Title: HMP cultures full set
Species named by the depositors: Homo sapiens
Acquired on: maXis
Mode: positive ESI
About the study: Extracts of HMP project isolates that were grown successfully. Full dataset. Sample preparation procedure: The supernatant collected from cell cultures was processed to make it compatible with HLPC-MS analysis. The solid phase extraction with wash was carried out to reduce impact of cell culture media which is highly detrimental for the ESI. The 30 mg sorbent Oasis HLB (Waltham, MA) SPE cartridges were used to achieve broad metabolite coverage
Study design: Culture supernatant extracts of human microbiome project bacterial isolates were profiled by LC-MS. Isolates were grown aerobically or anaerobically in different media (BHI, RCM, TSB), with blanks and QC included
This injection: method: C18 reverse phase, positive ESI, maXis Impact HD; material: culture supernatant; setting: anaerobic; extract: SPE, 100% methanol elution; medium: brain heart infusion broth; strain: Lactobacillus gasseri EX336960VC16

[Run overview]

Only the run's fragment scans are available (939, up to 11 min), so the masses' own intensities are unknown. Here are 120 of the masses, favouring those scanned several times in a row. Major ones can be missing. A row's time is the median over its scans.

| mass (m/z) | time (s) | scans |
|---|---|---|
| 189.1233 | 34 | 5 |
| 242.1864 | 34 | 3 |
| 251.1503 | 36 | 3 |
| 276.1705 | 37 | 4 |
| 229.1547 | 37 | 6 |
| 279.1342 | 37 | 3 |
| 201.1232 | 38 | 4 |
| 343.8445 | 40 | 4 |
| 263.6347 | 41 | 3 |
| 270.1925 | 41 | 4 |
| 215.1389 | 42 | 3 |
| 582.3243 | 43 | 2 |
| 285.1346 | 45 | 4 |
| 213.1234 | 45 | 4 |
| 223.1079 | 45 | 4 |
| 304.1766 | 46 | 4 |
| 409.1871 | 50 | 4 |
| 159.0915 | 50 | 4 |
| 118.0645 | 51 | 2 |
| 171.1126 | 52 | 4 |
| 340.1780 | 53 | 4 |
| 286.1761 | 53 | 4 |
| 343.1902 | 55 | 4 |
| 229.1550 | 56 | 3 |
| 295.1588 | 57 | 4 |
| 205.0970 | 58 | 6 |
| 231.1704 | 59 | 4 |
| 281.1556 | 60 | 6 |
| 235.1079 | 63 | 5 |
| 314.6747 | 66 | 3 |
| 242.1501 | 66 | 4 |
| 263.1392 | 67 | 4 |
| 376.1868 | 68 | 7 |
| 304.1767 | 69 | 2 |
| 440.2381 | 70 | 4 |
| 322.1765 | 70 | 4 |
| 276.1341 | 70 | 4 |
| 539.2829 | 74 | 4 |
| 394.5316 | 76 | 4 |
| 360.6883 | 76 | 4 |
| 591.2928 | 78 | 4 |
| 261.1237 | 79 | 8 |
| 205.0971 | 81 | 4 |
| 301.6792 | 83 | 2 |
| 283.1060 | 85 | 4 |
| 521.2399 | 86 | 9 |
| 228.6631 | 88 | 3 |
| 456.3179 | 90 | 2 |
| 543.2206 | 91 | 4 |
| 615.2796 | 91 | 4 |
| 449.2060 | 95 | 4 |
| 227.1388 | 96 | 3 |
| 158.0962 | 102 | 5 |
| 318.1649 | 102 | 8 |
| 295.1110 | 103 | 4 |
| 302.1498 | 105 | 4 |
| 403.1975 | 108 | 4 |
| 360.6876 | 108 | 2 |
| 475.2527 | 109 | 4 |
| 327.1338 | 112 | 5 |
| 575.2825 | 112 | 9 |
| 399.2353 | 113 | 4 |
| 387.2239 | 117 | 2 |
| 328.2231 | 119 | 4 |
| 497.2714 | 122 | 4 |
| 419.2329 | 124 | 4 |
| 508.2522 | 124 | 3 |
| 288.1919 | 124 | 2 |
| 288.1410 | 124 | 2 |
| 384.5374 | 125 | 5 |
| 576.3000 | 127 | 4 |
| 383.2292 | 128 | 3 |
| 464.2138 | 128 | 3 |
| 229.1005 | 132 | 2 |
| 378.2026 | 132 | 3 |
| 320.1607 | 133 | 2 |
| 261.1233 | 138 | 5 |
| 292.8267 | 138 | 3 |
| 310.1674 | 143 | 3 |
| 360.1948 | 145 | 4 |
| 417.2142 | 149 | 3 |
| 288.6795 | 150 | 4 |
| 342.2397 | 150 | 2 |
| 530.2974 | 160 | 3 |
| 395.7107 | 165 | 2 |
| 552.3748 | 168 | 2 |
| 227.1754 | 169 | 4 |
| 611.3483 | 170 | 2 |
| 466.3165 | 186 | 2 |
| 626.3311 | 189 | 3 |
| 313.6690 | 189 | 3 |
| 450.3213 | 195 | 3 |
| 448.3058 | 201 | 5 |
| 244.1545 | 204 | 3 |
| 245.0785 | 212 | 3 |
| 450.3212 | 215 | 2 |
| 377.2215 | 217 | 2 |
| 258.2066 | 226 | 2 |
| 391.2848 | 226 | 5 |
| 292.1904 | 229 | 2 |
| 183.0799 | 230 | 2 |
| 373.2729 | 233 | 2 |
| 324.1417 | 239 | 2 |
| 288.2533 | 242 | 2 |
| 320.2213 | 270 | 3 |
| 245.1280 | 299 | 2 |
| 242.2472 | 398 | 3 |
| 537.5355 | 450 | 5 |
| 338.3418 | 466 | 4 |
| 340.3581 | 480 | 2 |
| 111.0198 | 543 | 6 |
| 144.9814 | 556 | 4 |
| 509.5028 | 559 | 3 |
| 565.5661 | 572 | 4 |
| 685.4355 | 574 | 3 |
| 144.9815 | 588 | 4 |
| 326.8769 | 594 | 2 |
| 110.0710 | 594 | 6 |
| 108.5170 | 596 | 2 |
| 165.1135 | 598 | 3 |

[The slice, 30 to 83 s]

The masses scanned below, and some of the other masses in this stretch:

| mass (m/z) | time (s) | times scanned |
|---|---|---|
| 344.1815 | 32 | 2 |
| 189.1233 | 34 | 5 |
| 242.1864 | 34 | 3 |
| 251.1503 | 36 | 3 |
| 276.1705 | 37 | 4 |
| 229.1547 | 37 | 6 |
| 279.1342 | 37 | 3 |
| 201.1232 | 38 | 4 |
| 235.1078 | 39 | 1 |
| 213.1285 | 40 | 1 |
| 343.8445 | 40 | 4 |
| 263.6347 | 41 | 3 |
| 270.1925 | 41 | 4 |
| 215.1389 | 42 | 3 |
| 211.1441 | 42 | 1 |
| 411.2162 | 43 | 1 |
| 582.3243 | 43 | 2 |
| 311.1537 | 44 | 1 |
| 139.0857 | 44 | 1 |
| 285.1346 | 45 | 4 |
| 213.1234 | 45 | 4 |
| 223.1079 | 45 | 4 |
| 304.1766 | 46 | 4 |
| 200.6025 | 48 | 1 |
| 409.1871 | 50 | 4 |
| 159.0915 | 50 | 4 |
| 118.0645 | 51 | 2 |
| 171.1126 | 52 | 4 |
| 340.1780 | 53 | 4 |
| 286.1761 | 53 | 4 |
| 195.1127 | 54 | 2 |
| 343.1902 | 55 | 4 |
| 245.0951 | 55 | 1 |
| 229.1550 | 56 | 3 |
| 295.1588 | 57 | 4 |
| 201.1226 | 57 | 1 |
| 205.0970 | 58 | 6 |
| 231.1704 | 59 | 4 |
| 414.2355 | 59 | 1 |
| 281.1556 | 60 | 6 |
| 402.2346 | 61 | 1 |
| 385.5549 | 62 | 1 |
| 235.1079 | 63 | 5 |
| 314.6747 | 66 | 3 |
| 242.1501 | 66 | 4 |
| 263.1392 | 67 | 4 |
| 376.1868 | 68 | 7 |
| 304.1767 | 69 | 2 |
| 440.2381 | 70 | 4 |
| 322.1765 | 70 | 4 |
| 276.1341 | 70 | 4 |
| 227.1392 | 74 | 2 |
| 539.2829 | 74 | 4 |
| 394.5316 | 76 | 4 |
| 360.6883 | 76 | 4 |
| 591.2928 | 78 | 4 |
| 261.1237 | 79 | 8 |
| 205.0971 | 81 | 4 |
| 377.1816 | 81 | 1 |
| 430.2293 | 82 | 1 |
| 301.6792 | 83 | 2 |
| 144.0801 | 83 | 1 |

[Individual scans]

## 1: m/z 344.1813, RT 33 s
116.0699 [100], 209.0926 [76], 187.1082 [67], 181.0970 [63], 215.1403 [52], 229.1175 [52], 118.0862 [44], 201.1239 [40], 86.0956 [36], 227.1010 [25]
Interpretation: [M+H]+ of C15H25N3O6; a weak lead is Glu-Val-Pro, CC(C)C(NC(=O)C(N)CCC(=O)O)C(=O)N1CCCC1C(=O)O or something close to it. Class: Carboxylic acids and derivatives.
Peaks: 86.0956 = C5H12N+; 116.0699 = C5H10NO2+; 118.0862 = C5H12NO2+; 181.0970 = C9H13N2O2+; 187.1082 = C11H13N3+•; 201.1239 = C12H15N3+•; 209.0926 = C13H11N3+•; 215.1403 = C13H17N3+•; 227.1010 = C10H15N2O4+; 229.1175 = C10H17N2O4+

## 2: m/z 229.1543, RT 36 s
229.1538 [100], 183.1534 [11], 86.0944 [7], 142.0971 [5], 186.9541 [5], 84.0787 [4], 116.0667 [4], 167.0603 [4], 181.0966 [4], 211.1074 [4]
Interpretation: The ion is C11H21N2O3+. This scan alone may not settle the call.

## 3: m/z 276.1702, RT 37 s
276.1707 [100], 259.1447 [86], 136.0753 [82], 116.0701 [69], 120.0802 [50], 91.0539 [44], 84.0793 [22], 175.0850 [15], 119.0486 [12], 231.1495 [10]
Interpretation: The ion is C15H22N3O2+. Class: Carboxylic acids and derivatives.
Candidates for C15H21N3O2 [M+H]+, with the chance of each: 0.41 3-(4-aminobutyl)-6-benzylpiperazine-2,5-dione, NCCCCC1NC(=O)C(Cc2ccccc2)NC1=O; 0.59 none of these
Peaks: 84.0793 = C5H10N+; 91.0539 = C7H7+; 116.0701 = C5H10NO2+; 119.0486 = C8H7O+; 136.0753 = C8H10NO+; 175.0850 = C10H11N2O+; 231.1495 = C14H19N2O+ (loss of CH3NO); 276.1707 = precursor

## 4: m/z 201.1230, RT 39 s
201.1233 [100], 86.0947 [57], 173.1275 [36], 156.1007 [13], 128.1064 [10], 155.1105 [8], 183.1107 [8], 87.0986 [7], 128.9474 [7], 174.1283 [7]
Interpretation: Ion C9H17N2O3+, likely [M+H]+ of C9H16N2O3; structure open. Class: Carboxylic acids and derivatives.
Peaks: 86.0947 = C5H12N+; 128.1064 = C7H14NO+ (loss of C2H3NO2); 156.1007 = C8H14NO2+ (loss of CH3NO); 173.1275 = C8H17N2O2+ (loss of CO); 183.1107 = C9H15N2O2+ (loss of H2O); 201.1233 = precursor

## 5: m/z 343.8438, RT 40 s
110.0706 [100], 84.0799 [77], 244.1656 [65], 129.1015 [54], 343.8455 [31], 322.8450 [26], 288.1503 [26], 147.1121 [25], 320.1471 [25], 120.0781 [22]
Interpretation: Low-mass fragments fit 84.0799 C5H10N+. Possible markers: 84.0799 (lysine or pipecolate immonium). No formula scored well. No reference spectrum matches.

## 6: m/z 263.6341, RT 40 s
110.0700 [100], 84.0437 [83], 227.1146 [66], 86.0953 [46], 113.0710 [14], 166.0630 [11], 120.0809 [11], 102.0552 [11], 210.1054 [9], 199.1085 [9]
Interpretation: No formula scored well. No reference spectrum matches.

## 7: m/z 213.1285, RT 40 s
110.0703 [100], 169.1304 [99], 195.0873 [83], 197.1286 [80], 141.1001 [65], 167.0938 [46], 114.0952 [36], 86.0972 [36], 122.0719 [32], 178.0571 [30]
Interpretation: No formula scored well. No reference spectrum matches.

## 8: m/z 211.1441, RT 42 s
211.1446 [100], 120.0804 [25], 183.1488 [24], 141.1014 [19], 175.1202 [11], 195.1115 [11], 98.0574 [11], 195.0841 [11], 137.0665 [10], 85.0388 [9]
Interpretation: Ion C11H19N2O2+, likely [M+H]+ of C11H18N2O2; structure open.

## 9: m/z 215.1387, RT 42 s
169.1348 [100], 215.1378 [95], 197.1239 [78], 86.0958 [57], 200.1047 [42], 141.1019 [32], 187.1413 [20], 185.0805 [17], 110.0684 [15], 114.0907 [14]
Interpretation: Ion C10H19N2O3+, likely [M+H]+ of C10H18N2O3; structure open.

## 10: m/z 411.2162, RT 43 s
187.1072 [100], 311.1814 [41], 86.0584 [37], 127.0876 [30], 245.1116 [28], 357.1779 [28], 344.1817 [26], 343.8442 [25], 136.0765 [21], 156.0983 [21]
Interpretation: Low-mass fragments fit 86.0584 C4H8NO+. No formula scored well. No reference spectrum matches.

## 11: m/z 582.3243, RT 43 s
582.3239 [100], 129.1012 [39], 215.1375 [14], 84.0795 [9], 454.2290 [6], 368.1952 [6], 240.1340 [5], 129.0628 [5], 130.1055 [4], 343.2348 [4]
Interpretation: Ion C26H44N7O8+, likely [M+H]+ of C26H43N7O8; structure open.
Candidates for C26H43N7O8 [M+H]+, with the chance of each: 0.14 CC(C)C(NC(=O)C1CCCN1C(=O)C(CCCCN)NC(=O)C(CCC(N)=O)NC(=O)C1CCC(=O)N1)C(=O)O (in silico); 0.86 none of these
Peaks: 84.0795 = C5H10N+; 129.1012 = C6H13N2O+; 215.1375 = C10H19N2O3+; 240.1340 = C11H18N3O3+; 343.2348 = C21H31N2O2+; 582.3239 = precursor

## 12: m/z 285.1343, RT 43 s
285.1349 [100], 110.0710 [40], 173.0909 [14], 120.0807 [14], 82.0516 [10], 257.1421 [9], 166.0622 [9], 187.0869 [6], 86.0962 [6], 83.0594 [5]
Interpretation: [M+H]+ of C15H16N4O2; a weak lead is CYCLO(-HIS-PHE), O=C1NC(Cc2cnc[nH]2)C(=O)NC1Cc1ccccc1 or something close to it. Class: Carboxylic acids and derivatives.
Peaks: 83.0594 = C4H7N2+; 86.0962 = C5H12N+; 110.0710 = C5H8N3+; 187.0869 = C11H11N2O+ (loss of C4H6N2O); 285.1349 = precursor

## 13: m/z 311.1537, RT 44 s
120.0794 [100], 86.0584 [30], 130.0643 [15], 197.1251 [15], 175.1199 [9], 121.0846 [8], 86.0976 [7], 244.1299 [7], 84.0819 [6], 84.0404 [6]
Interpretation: Low-mass fragments fit 130.0643 C9H8N+, 86.0584 C4H8NO+. Possible markers: 130.0643 (indole methylene). No formula scored well. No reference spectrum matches.

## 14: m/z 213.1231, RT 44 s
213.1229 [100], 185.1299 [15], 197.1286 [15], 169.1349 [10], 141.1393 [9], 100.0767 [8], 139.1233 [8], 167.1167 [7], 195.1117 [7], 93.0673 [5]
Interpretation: Ion C10H17N2O3+, likely [M+H]+ of C10H16N2O3; structure open.

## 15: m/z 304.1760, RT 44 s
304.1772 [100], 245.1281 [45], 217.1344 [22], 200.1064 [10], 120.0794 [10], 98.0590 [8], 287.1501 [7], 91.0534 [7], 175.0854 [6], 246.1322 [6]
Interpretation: [M+H]+ of C15H21N5O2; probably N=C(N)NCCCC1NC(=O)C(Cc2ccccc2)NC1=O or a near isomer. Class: Carboxylic acids and derivatives.
Peaks: 91.0534 = C7H7+; 98.0590 = C5H8NO+; 175.0854 = C10H11N2O+; 200.1064 = C13H14NO+; 245.1281 = C14H17N2O2+ (loss of CH5N3); 287.1501 = C15H19N4O2+ (loss of NH3); 304.1772 = precursor

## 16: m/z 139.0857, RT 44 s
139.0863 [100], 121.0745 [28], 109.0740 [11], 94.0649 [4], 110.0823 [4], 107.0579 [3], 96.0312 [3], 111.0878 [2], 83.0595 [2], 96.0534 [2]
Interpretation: Ion C7H11N2O+, likely [M+H]+ of C7H10N2O; structure open.
Candidates for C7H10N2O [M+H]+, with the chance of each: 0.30 2-(3-methylpyrazin-2-yl)ethanol, Cc1nccnc1CCO; 0.21 2-(6-methylpyrazin-2-yl)ethanol, Cc1cncc(CCO)n1; 0.05 2-(5-methylpyrazin-2-yl)ethanol, Cc1cnc(CCO)cn1; 0.03 3-(2-methyl-1H-imidazol-5-yl)prop-2-en-1-ol, Cc1ncc(C=CCO)[nH]1; 0.41 none of these
Peaks: 83.0595 = C4H7N2+ (loss of C3H4O); 94.0649 = C6H8N+ (loss of CH3NO); 96.0312 = C4H4N2O+•; 121.0745 = C7H9N2+ (loss of H2O); 139.0863 = precursor

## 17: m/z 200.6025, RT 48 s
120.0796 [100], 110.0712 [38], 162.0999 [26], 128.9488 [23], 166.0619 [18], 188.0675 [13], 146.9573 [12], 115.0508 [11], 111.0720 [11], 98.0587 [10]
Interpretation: No formula scored well. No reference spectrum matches.

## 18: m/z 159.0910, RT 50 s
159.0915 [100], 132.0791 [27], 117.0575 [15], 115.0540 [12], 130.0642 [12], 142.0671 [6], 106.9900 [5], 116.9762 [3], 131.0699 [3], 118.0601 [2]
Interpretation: Ion C10H11N2+, likely [M+H]+ of C10H10N2; structure open. This scan alone may not settle the call.
Candidates for C10H10N2 [M+H]+, with the chance of each: 0.26 1,2,3,4-tetrahydropyrrolo[2,3-b]indole, c1ccc2c3c([nH]c2c1)NCC3; 0.06 4-(1H-pyridin-4-ylidene)-1H-pyridine, C1=CC(=C2C=CNC=C2)C=CN1; 0.04 3-(aziridin-2-yl)-1H-indole, c1ccc2c(C3CN3)c[nH]c2c1; 0.04 1,2,3,4-tetrahydropyrrolo[3,4-b]indole, c1ccc2c3c([nH]c2c1)CNC3; 0.03 2-(1H-indol-3-yl)ethanimine, N=CCc1c[nH]c2ccccc12; 0.57 none of these
Peaks: 115.0540 = C9H7+ (loss of CH4N2); 117.0575 = C8H7N+•; 130.0642 = C9H8N+ (loss of CH3N); 132.0791 = C9H10N+ (loss of HCN); 159.0915 = precursor

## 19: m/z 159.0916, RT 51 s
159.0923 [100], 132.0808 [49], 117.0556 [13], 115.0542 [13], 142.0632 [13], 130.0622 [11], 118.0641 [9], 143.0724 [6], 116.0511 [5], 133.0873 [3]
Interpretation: Mass differences fit NH3 to 142.0632, HCN to 132.0808. Candidate ion formulas, none certain: C10H11N2+ 0.98. The first would be C10H10N2 as [M+H]+. Under C10H11N2+: assigned product ions: 142.0632 C10H8N+, 132.0808 C9H10N+, 118.0641 C8H8N+, 115.0542 C9H7+. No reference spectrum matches.

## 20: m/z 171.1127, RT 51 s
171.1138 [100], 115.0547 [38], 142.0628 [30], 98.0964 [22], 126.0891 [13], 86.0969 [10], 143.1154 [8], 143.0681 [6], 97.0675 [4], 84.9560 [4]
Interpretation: Low-mass fragments fit 98.0964 C6H12N+, 86.0969 C5H12N+. Possible markers: 86.0969 (leucine or isoleucine immonium). No formula scored well. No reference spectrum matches.

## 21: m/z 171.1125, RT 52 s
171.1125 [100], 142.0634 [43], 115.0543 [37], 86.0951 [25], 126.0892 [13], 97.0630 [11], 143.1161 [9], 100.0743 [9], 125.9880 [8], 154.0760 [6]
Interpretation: Ion C8H15N2O2+, likely [M+H]+ of C8H14N2O2; structure open.

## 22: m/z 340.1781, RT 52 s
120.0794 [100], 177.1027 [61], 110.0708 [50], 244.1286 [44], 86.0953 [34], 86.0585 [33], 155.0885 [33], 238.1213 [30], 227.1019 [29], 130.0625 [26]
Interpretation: [M+H]+ of C18H21N5O2; best candidate, uncertain: Alogliptin, Cn1c(=O)cc(N2CCCC(N)C2)n(Cc2ccccc2C#N)c1=O. This scan alone may not settle the call.
Candidates for C18H21N5O2 [M+H]+, with the chance of each: 0.55 Alogliptin, Cn1c(=O)cc(N2CCCC(N)C2)n(Cc2ccccc2C#N)c1=O; 0.45 none of these
Peaks: 86.0953 = C5H12N+; 110.0708 = C5H8N3+; 238.1213 = C16H16NO+; 244.1286 = C13H16N4O+•

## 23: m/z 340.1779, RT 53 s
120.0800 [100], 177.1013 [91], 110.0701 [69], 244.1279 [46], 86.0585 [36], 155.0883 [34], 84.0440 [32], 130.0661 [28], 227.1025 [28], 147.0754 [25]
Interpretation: [M+H]+ of C18H21N5O2; best candidate, uncertain: Alogliptin, Cn1c(=O)cc(N2CCCC(N)C2)n(Cc2ccccc2C#N)c1=O. This scan alone may not settle the call.
Candidates for C18H21N5O2 [M+H]+, with the chance of each: 0.53 Alogliptin, Cn1c(=O)cc(N2CCCC(N)C2)n(Cc2ccccc2C#N)c1=O; 0.47 none of these
Peaks: 84.0440 = C4H6NO+; 110.0701 = C5H8N3+; 177.1013 = C10H13N2O+; 227.1025 = C13H13N3O+•

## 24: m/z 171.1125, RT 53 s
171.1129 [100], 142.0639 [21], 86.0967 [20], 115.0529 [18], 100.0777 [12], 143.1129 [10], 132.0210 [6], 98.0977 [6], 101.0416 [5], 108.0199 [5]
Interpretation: Ion C8H15N2O2+, likely [M+H]+ of C8H14N2O2; structure open.

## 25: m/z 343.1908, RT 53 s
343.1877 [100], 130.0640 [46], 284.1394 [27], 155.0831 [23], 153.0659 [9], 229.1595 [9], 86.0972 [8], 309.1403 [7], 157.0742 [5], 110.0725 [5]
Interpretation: Low-mass fragments fit 130.0640 C9H8N+. Possible markers: 130.0640 (indole methylene). No formula scored well. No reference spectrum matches.

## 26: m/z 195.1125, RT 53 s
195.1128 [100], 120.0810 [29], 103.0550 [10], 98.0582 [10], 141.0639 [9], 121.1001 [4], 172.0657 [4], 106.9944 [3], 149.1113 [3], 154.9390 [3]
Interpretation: Ion C10H15N2O2+, likely [M+H]+ of C10H14N2O2; structure open.
Candidates for C10H14N2O2 [M+H]+, with the chance of each: 0.14 methyl N-[2-(4-aminophenyl)ethyl]carbamate, COC(=O)NCCc1ccc(N)cc1; 0.03 methyl N-[2-(2-aminophenyl)ethyl]carbamate, COC(=O)NCCc1ccccc1N; 0.83 none of these
Peaks: 121.1001 = C9H13+ (loss of CH2N2O2); 141.0639 = C6H9N2O2+ (loss of C4H6); 195.1128 = precursor

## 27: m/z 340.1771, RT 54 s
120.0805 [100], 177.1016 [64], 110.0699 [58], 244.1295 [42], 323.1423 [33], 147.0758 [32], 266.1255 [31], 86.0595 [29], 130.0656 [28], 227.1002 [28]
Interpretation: [M+H]+ of C18H21N5O2; best candidate, uncertain: Alogliptin, Cn1c(=O)cc(N2CCCC(N)C2)n(Cc2ccccc2C#N)c1=O. This scan alone may not settle the call.
Candidates for C18H21N5O2 [M+H]+, with the chance of each: 0.55 Alogliptin, Cn1c(=O)cc(N2CCCC(N)C2)n(Cc2ccccc2C#N)c1=O; 0.45 none of these
Peaks: 86.0595 = C4H8NO+; 110.0699 = C5H8N3+; 130.0656 = C9H8N+; 177.1016 = C10H13N2O+; 244.1295 = C13H16N4O+•; 266.1255 = C16H16N3O+ (loss of C2H6N2O)

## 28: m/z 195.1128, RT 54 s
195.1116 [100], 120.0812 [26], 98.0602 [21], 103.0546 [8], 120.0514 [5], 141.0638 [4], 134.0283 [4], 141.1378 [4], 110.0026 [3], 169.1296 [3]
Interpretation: Tentative composition C10H15N2O2+.
Peaks: 98.0602 = C5H8NO+ (loss of C5H7NO); 103.0546 = C8H7+ (loss of C2H8N2O2); 195.1116 = precursor

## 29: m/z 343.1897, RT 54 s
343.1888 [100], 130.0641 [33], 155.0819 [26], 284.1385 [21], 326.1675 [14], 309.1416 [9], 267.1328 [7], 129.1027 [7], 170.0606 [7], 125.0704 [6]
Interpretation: Low-mass fragments fit 130.0641 C9H8N+, 129.1027 C6H13N2O+. Possible markers: 130.0641 (indole methylene). No formula scored well. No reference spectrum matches.

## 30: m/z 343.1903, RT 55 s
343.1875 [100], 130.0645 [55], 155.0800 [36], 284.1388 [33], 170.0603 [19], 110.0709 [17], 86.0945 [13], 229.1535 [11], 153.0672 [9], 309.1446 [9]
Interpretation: Tentative composition C17H23N6O2+. This scan alone may not settle the call.
Candidates for C17H22N6O2 [M+H]+, with the chance of each: 0.33 NC(N)=NCCCC1NC(=O)C(Cc2c[nH]c3ccccc23)NC1=O; 0.67 none of these
Peaks: 110.0709 = C5H8N3+; 130.0645 = C9H8N+; 155.0800 = C7H11N2O2+; 170.0603 = C11H8NO+; 284.1388 = C16H18N3O2+ (loss of CH5N3); 309.1446 = C16H17N6O+; 343.1875 = precursor

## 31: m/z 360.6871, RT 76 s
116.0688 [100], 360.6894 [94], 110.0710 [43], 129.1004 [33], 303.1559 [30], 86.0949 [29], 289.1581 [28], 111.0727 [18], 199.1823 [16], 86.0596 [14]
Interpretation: Low-mass fragments fit 116.0688 C5H10NO2+, 86.0949 C5H12N+, 86.0596 C4H8NO+. Possible markers: 86.0949 (leucine or isoleucine immonium). No formula scored well. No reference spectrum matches.

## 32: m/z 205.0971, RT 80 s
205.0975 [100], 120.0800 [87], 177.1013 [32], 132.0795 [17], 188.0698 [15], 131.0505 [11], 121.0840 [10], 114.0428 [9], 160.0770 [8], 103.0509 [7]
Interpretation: [M+H]+ of C11H12N2O2; a weak lead is O=C1CNC(=O)C(Cc2ccccc2)N1 or something close to it.
Peaks: 132.0795 = C9H10N+ (loss of C2H3NO2); 177.1013 = C10H13N2O+ (loss of CO); 188.0698 = C11H10NO2+ (loss of NH3); 205.0975 = precursor

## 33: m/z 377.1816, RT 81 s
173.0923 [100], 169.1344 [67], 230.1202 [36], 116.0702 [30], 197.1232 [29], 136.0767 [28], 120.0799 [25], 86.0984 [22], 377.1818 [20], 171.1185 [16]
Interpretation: Tentative composition C18H25N4O5+. The call may need more than this one scan.
Candidates for C18H24N4O5 [M+H]+, with the chance of each: 0.35 Asn-Pro-Phe, NC(=O)CC(N)C(=O)N1CCCC1C(=O)NC(Cc1ccccc1)C(=O)O; 0.65 none of these
Peaks: 116.0702 = C5H10NO2+; 173.0923 = C7H13N2O3+; 197.1232 = C5H17N4O4+; 377.1818 = precursor

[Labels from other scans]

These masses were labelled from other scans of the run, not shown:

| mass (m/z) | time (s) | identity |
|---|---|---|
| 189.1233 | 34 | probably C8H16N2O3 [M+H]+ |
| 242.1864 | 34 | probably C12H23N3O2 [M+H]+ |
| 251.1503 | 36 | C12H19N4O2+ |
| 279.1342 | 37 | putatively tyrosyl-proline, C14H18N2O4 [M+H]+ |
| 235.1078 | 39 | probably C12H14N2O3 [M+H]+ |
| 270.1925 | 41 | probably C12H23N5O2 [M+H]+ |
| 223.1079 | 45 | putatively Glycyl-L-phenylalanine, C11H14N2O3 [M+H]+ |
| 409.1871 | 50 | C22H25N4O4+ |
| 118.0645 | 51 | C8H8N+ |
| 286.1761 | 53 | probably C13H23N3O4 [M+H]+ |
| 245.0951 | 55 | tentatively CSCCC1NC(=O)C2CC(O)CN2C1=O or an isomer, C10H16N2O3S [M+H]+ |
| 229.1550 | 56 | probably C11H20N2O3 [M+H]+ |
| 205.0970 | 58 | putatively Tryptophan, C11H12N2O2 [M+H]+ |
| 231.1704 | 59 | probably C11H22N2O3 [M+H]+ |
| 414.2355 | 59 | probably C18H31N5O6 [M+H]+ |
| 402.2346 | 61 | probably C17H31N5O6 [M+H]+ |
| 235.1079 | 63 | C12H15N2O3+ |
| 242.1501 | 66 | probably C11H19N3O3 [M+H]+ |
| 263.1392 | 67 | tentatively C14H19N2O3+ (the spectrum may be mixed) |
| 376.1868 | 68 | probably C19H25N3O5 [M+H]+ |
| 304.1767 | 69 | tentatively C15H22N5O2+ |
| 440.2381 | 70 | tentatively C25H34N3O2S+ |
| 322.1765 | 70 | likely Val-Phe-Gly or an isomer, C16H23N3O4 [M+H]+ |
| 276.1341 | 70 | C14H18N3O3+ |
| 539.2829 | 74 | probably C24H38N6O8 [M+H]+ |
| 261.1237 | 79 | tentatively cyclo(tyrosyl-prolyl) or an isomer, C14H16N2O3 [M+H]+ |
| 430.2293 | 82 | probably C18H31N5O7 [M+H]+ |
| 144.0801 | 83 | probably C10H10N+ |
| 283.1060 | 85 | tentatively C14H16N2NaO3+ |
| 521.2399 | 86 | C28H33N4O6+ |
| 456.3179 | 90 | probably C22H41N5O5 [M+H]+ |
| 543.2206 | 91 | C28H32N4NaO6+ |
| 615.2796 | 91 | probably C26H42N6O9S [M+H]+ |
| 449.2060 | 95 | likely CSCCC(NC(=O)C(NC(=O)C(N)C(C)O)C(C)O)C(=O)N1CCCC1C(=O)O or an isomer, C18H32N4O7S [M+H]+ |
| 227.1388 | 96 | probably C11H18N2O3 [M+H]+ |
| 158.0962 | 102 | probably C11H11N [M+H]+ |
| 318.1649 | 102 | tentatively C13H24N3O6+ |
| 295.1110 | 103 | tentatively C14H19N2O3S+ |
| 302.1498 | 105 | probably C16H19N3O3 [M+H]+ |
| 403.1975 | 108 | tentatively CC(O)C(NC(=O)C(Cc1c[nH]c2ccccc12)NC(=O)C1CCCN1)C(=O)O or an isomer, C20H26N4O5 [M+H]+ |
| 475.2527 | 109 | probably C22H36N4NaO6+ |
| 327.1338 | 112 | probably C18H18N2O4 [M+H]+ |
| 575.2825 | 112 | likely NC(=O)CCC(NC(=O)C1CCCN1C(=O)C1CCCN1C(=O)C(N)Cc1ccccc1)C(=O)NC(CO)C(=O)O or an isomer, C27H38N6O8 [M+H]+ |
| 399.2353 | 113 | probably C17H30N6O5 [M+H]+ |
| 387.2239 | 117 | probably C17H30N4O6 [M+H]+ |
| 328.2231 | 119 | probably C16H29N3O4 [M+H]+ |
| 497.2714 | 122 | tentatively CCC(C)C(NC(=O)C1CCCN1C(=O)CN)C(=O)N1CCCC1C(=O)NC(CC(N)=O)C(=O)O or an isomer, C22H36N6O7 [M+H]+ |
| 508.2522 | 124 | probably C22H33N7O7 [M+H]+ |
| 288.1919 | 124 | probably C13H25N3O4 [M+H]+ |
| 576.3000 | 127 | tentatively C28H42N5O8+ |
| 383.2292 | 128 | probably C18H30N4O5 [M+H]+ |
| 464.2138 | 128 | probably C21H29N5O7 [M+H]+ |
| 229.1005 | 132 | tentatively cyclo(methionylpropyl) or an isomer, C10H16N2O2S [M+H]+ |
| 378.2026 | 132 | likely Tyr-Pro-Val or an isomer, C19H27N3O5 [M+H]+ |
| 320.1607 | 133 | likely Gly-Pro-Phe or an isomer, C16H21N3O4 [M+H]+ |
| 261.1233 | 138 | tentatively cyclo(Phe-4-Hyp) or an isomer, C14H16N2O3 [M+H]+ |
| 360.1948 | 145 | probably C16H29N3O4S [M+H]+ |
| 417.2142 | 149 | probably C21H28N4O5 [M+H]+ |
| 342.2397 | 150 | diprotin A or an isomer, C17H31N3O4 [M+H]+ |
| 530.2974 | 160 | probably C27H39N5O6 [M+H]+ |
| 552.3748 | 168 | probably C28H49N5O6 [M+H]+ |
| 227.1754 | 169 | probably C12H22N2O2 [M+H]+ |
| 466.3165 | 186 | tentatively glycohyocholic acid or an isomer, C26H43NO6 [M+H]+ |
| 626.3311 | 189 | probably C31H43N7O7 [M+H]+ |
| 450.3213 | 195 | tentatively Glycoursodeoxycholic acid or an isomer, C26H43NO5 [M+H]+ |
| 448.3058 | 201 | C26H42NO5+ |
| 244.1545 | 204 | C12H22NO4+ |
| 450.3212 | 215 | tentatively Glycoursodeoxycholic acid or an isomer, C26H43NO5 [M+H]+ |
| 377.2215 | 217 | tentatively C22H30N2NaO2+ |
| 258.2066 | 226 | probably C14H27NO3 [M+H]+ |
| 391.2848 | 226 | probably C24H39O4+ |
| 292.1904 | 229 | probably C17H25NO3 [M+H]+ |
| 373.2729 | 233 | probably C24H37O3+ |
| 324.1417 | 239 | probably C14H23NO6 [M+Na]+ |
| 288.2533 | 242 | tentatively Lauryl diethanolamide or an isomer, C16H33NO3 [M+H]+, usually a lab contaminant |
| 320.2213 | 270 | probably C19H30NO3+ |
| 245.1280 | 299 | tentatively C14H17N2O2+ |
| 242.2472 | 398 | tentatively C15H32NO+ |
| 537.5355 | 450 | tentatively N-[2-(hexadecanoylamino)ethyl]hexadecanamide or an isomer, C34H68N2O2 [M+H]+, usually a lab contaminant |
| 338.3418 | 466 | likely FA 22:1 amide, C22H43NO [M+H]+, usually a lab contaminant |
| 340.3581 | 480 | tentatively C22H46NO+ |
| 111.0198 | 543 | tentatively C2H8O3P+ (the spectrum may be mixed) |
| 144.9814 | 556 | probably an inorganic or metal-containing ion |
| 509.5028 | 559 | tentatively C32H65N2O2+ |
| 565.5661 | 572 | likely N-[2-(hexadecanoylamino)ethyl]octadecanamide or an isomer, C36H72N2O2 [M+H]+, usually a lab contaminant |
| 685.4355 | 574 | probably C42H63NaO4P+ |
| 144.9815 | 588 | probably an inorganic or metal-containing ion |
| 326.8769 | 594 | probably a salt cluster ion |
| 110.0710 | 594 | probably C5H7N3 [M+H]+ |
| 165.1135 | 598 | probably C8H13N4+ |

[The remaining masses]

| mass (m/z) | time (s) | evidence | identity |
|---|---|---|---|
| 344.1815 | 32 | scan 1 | tentatively Glu-Val-Pro or an isomer, C15H25N3O6 [M+H]+ |
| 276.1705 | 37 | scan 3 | C15H22N3O2+ |
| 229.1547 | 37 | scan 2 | probably C11H21N2O3+ |
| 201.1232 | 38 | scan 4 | probably C9H16N2O3 [M+H]+ |
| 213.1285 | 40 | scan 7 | unknown |
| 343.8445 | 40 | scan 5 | unknown |
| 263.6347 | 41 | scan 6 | unknown |
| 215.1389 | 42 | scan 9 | probably C10H18N2O3 [M+H]+ |
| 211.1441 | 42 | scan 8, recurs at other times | probably C11H18N2O2 [M+H]+ (perhaps background, or a peak's tail) |
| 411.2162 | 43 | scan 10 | unknown |
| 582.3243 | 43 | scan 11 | probably C26H43N7O8 [M+H]+ |
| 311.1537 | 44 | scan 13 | unknown |
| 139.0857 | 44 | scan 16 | probably C7H10N2O [M+H]+ |
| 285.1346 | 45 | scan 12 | tentatively CYCLO(-HIS-PHE) or an isomer, C15H16N4O2 [M+H]+ |
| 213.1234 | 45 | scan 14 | probably C10H16N2O3 [M+H]+ |
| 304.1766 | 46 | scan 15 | likely N=C(N)NCCCC1NC(=O)C(Cc2ccccc2)NC1=O or an isomer, C15H21N5O2 [M+H]+ |
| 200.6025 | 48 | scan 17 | unknown |
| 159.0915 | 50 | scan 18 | probably C10H10N2 [M+H]+ |
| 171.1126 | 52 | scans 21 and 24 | probably C8H14N2O2 [M+H]+ |
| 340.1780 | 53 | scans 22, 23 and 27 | tentatively Alogliptin, C18H21N5O2 [M+H]+ |
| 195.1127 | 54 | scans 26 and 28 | probably C10H14N2O2 [M+H]+ |
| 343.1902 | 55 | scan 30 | tentatively C17H23N6O2+ |
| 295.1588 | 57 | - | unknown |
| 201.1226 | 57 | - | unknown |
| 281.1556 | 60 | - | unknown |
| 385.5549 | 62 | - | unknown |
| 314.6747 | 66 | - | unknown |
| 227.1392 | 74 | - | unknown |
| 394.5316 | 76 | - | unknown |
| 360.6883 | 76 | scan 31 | unknown |
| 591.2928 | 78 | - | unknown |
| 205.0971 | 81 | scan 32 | tentatively O=C1CNC(=O)C(Cc2ccccc2)N1 or an isomer, C11H12N2O2 [M+H]+ |
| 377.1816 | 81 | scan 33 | tentatively C18H25N4O5+ |
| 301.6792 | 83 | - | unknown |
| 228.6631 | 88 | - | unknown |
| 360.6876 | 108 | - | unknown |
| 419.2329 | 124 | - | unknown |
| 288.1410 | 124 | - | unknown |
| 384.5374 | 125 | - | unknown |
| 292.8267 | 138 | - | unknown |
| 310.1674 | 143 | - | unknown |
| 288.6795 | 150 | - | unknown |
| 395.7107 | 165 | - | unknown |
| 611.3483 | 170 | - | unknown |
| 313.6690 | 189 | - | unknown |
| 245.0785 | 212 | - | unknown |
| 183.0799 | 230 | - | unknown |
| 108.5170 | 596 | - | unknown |